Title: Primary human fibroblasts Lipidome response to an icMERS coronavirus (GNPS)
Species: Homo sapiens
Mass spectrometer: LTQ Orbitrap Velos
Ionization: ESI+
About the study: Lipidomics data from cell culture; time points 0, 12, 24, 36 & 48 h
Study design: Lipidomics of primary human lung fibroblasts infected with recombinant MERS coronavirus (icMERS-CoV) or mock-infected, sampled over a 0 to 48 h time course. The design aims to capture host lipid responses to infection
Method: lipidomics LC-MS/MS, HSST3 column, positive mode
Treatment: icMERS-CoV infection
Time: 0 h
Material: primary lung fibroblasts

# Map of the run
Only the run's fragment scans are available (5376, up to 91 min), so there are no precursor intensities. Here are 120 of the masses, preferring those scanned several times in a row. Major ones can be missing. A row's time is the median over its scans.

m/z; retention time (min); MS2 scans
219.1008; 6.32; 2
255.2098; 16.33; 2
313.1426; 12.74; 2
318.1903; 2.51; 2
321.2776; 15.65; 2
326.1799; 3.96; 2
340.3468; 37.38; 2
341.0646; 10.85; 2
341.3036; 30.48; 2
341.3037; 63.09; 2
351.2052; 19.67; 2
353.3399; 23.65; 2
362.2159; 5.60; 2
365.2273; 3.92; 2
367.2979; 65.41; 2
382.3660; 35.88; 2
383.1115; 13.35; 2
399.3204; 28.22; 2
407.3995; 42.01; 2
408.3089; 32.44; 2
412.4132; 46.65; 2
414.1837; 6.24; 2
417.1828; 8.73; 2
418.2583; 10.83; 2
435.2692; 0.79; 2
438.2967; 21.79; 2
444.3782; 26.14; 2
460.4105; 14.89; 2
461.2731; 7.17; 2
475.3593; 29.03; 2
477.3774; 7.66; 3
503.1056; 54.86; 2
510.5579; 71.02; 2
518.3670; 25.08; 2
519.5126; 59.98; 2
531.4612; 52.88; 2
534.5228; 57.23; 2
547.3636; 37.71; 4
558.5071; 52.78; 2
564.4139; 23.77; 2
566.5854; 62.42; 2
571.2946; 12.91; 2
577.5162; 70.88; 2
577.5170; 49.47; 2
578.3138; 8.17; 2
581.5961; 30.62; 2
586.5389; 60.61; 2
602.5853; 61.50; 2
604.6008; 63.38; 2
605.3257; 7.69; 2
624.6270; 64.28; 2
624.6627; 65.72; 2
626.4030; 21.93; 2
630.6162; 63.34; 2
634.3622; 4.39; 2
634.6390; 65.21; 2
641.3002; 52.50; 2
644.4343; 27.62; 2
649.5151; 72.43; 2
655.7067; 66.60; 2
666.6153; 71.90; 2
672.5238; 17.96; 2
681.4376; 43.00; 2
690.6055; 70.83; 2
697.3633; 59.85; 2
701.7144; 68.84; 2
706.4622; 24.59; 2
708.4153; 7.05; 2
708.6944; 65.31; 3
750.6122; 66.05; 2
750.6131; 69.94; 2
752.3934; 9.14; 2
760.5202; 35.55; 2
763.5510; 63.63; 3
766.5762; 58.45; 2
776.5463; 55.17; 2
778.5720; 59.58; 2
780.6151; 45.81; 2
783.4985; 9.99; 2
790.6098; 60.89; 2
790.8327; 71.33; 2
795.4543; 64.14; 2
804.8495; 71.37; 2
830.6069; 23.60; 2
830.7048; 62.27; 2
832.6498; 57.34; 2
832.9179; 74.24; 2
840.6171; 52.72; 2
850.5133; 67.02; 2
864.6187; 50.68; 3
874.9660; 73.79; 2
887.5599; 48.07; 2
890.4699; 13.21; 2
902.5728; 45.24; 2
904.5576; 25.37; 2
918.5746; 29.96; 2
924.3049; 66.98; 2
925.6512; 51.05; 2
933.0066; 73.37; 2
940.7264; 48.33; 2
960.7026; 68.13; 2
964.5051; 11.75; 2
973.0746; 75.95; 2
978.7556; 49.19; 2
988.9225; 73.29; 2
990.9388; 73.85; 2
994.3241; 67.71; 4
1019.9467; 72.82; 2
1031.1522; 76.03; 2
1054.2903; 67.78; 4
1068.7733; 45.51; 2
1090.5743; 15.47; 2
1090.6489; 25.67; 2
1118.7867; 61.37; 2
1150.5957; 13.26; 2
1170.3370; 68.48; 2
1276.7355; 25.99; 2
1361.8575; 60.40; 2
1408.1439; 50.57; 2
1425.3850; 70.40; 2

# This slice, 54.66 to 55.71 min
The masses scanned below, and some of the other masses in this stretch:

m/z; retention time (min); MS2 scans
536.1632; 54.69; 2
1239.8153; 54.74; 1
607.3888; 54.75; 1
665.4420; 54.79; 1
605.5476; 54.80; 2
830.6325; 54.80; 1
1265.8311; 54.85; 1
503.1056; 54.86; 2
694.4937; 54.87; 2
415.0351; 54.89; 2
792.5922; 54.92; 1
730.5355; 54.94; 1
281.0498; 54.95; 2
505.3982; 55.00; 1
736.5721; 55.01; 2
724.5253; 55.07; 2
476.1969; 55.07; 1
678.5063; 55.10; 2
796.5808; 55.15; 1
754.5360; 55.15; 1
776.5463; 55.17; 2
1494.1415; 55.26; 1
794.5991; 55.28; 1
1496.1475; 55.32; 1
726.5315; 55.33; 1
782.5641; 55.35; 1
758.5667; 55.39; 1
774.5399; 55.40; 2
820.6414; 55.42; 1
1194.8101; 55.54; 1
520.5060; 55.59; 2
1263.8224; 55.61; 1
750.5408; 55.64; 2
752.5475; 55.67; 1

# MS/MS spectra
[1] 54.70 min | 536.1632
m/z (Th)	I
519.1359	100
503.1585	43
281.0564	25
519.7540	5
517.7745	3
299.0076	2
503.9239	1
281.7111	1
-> Reads as siloxane background ion. A better scan would help confirm this.

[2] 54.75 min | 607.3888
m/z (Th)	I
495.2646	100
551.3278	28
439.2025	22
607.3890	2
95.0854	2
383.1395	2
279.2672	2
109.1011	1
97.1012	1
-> Ion C38H56O4P+, likely [M+H]+ of C38H55O4P; structure open. Likely class: Organic phosphoric acids and derivatives.
Possible structures for C38H55O4P [M+H]+ (probability): CC(C)(C)c1ccc(OP(=O)(Oc2ccc(C(C)(C)C)cc2C(C)(C)C)Oc2ccc(C(C)(C)C)cc2C(C)(C)C)cc1 (in silico) (16%); (2-tert-butylphenyl) bis(2,4-ditert-butylphenyl) phosphate, CC(C)(C)c1ccc(OP(=O)(Oc2ccccc2C(C)(C)C)Oc2ccc(C(C)(C)C)cc2C(C)(C)C)c(C(C)(C)C)c1 (4%); other (80%)
Annotated peaks: 439.2025 C26H32O4P+ (loss of C12H24); 495.2646 C30H40O4P+ (loss of C8H16); 551.3278 C34H48O4P+ (loss of C4H8); 607.3890 C38H56O4P+ precursor

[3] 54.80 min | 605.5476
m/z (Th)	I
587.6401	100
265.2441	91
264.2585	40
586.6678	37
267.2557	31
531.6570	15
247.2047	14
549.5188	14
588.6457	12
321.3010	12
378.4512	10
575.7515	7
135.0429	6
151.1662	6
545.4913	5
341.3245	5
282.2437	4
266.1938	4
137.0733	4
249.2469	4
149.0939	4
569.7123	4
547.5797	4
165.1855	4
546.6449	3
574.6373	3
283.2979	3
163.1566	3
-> Composition C39H73O4+; not identified further. A better scan would help confirm this. Much of the strong signal is not assigned to this ion.

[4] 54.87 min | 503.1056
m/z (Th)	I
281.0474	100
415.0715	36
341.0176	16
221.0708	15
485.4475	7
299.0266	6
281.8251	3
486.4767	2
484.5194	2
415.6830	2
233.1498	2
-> Reads as siloxane background ion. A better scan would help confirm this.

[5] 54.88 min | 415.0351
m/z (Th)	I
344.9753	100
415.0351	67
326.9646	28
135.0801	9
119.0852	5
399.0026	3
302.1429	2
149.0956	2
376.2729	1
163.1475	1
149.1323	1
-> Reads as inorganic or metal-containing ion.

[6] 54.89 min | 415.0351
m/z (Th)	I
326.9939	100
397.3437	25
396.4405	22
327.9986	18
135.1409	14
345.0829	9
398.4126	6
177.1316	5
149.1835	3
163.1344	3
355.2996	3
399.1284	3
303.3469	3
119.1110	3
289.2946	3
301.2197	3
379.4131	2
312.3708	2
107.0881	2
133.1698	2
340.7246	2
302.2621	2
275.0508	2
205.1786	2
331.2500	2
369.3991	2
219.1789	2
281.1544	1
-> Reads as inorganic or metal-containing ion. A better scan would help confirm this.

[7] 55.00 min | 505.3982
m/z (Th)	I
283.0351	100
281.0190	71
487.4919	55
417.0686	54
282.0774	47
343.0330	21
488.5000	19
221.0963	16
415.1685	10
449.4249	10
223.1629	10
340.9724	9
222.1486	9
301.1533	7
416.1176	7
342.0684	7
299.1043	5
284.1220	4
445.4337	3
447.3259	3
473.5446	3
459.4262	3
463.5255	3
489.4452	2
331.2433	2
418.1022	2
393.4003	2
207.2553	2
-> Reads as siloxane background ion. A better scan would help confirm this.

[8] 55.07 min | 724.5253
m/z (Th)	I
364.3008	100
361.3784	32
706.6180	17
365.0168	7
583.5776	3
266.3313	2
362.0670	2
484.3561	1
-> Composition C41H75NO7P+; not identified further. A better scan would help confirm this.

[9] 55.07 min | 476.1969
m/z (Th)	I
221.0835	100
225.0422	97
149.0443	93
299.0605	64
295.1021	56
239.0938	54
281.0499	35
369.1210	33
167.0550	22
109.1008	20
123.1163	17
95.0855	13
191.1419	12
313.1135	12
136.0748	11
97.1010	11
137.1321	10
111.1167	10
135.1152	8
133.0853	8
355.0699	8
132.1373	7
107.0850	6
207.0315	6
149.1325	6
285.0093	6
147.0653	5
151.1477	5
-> Small ions: 151.1477 C11H19+, 149.1325 C11H17+, 137.1321 C10H17+, 132.1373 C7H18NO+, 123.1163 C9H15+, 111.1167 C8H15+, 109.1008 C8H13+, 107.0850 C8H11+, 97.1010 C7H13+, 95.0855 C7H11+.

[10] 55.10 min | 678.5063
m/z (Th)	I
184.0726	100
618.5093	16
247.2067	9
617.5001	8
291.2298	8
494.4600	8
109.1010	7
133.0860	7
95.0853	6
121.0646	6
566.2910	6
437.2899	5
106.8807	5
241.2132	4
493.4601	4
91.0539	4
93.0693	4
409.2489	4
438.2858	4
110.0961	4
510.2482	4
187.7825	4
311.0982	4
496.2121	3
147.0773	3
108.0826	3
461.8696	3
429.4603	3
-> phosphatidylcholine; PC 28:0; C36H72NO8P; [M+H]+.
Annotated peaks: 91.0539 C7H7+; 93.0693 C7H9+; 95.0853 C7H11+; 109.1010 C8H13+; 121.0646 C8H9O+; 184.0726 C5H15NO4P+; 291.2298 C19H31O2+; 493.4601 C32H61O3+ (loss of C4H12NO5P)

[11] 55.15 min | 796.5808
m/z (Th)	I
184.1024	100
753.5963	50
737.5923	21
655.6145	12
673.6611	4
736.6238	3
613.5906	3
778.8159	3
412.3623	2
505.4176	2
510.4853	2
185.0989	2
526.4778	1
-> Tentative composition C45H83NO8P+. A better scan would help confirm this.

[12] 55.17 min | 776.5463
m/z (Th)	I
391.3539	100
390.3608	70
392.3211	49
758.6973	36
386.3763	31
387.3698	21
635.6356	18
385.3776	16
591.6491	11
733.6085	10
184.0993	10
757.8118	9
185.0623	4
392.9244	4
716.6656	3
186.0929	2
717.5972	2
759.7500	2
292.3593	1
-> Tentative composition C45H77NO7P+. The selected precursor is its M+2 isotope peak.

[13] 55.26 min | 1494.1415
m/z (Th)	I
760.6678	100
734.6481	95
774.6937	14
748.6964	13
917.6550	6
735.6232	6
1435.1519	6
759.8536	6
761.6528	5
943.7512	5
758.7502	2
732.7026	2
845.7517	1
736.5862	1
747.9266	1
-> Tentative composition C80H164N2NaO16P2+. This ion alone may not settle the call. Much of the strong signal is not assigned to this ion.

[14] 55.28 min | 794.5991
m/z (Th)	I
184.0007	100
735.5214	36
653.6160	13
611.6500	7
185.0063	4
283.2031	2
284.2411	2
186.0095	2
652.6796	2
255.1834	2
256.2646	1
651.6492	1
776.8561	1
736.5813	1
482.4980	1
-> Tentative composition C46H85NO7P+. A better scan would help confirm this.
Annotated peaks: 184.0007 C3H7NO6P+; 611.6500 C44H83+ (loss of C2H2NO7P)

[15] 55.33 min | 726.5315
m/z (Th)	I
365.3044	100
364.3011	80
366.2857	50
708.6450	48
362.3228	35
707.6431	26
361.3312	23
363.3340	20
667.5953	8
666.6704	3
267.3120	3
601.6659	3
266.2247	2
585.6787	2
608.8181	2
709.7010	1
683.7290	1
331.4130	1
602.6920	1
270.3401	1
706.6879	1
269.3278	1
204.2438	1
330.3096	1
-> Tentative composition C41H75NO7P+. The selected precursor is its M+2 isotope peak.

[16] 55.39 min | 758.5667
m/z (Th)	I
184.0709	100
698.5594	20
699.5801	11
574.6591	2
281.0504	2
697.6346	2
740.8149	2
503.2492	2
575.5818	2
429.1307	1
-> Composition C42H81NO8P+; not identified further.

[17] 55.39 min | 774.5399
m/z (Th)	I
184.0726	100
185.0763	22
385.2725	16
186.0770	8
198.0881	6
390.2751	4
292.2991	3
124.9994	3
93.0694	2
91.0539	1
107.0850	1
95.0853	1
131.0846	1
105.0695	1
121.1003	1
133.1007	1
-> Composition C45H77NO7P+; not identified further.
Annotated peaks: 184.0726 C5H15NO4P+; 198.0881 C6H17NO4P+; 385.2725 C25H37O3+

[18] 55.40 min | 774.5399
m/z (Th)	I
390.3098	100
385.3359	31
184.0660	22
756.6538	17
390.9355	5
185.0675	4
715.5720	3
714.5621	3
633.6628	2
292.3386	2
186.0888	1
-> Composition C45H77NO7P+; not identified further. A better scan would help confirm this.

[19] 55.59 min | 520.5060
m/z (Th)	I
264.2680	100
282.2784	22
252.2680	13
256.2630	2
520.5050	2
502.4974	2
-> [M+H-H2O]+ of Cer 18:1;O2/16:0, C34H67NO3 (rule-based lipid annotation).
Annotated peaks: 252.2680 C17H34N+; 264.2680 C18H34N+; 282.2784 C18H36NO+; 520.5050 C34H66NO2+ precursor

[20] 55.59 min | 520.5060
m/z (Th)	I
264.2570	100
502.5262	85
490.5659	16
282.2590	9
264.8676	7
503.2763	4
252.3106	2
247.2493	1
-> Composition C34H66NO2+; not identified further. A better scan would help confirm this. Much of the strong signal is not assigned to this ion.

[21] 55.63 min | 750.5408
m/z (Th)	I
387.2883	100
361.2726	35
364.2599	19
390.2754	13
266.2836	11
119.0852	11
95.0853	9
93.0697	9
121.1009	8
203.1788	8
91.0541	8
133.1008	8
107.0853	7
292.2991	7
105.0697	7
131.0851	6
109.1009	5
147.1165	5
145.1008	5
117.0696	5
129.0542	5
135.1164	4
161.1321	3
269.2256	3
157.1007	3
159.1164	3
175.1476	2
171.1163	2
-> Composition C43H77NO7P+; not identified further. Likely class: Glycerophospholipids.
Annotated peaks: 91.0541 C7H7+; 93.0697 C7H9+; 95.0853 C7H11+; 105.0697 C8H9+; 107.0853 C8H11+; 109.1009 C8H13+; 117.0696 C9H9+; 119.0852 C9H11+; 121.1009 C9H13+; 129.0542 C6H9O3+; 131.0851 C10H11+; 133.1008 C10H13+; 135.1164 C10H15+; 145.1008 C11H13+; 147.1165 C11H15+; 203.1788 C15H23+; 266.2836 C18H36N+; 292.2991 C20H38N+; 361.2726 C23H37O3+; 364.2599 C18H39NO4P+; 387.2883 C25H39O3+; 390.2754 C20H41NO4P+

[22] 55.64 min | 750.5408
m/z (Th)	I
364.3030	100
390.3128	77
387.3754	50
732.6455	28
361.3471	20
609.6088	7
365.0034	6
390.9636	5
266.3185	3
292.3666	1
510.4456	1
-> Composition C43H77NO7P+; not identified further. A better scan would help confirm this.
Annotated peaks: 361.3471 C25H45O+

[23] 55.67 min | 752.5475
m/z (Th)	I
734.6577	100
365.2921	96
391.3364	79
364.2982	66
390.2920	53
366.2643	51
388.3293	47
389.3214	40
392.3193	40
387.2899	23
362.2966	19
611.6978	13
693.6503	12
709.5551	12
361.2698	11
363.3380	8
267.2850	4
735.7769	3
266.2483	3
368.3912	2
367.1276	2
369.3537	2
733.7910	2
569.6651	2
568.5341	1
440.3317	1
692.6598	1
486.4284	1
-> Tentative composition C43H77NO7P+. Likely class: Glycerophospholipids. The selected precursor is its M+2 isotope peak.

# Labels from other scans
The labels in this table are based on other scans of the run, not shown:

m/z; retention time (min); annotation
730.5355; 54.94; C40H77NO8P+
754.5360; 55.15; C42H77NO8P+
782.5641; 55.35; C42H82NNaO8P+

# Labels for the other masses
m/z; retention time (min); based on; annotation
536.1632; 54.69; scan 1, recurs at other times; probably a siloxane background ion (perhaps background, or a peak's tail)
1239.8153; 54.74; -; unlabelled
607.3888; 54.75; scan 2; probably C38H55O4P [M+H]+
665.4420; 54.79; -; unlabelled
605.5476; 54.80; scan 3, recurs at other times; probably C39H73O4+ (the spectrum may be mixed) (perhaps background, or a peak's tail)
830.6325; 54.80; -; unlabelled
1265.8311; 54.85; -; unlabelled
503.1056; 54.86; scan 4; probably a siloxane background ion
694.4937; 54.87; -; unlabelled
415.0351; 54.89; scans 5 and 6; probably an inorganic or metal-containing ion
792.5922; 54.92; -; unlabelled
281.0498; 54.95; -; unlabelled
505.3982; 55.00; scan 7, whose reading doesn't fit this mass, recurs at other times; unlabelled (perhaps background, or a peak's tail)
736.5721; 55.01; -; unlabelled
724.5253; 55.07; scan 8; probably C41H75NO7P+
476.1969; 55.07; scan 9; unlabelled
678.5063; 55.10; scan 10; PC 28:0, C36H72NO8P [M+H]+
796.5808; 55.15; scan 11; tentatively C45H83NO8P+
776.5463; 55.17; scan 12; perhaps an isotope peak of C45H77NO7P+
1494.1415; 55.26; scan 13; tentatively C80H164N2NaO16P2+ (the spectrum may be mixed)
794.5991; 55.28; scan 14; tentatively C46H85NO7P+
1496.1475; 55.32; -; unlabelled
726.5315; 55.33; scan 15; perhaps an isotope peak of C41H75NO7P+
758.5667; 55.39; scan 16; probably C42H81NO8P+
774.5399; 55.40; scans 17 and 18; C45H77NO7P+
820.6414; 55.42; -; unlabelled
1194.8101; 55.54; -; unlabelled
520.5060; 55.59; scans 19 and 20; Cer 18:1;O2/16:0, C34H67NO3 [M+H-H2O]+
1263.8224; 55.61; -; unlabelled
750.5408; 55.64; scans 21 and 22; C43H77NO7P+
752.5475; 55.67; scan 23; perhaps an isotope peak of C43H77NO7P+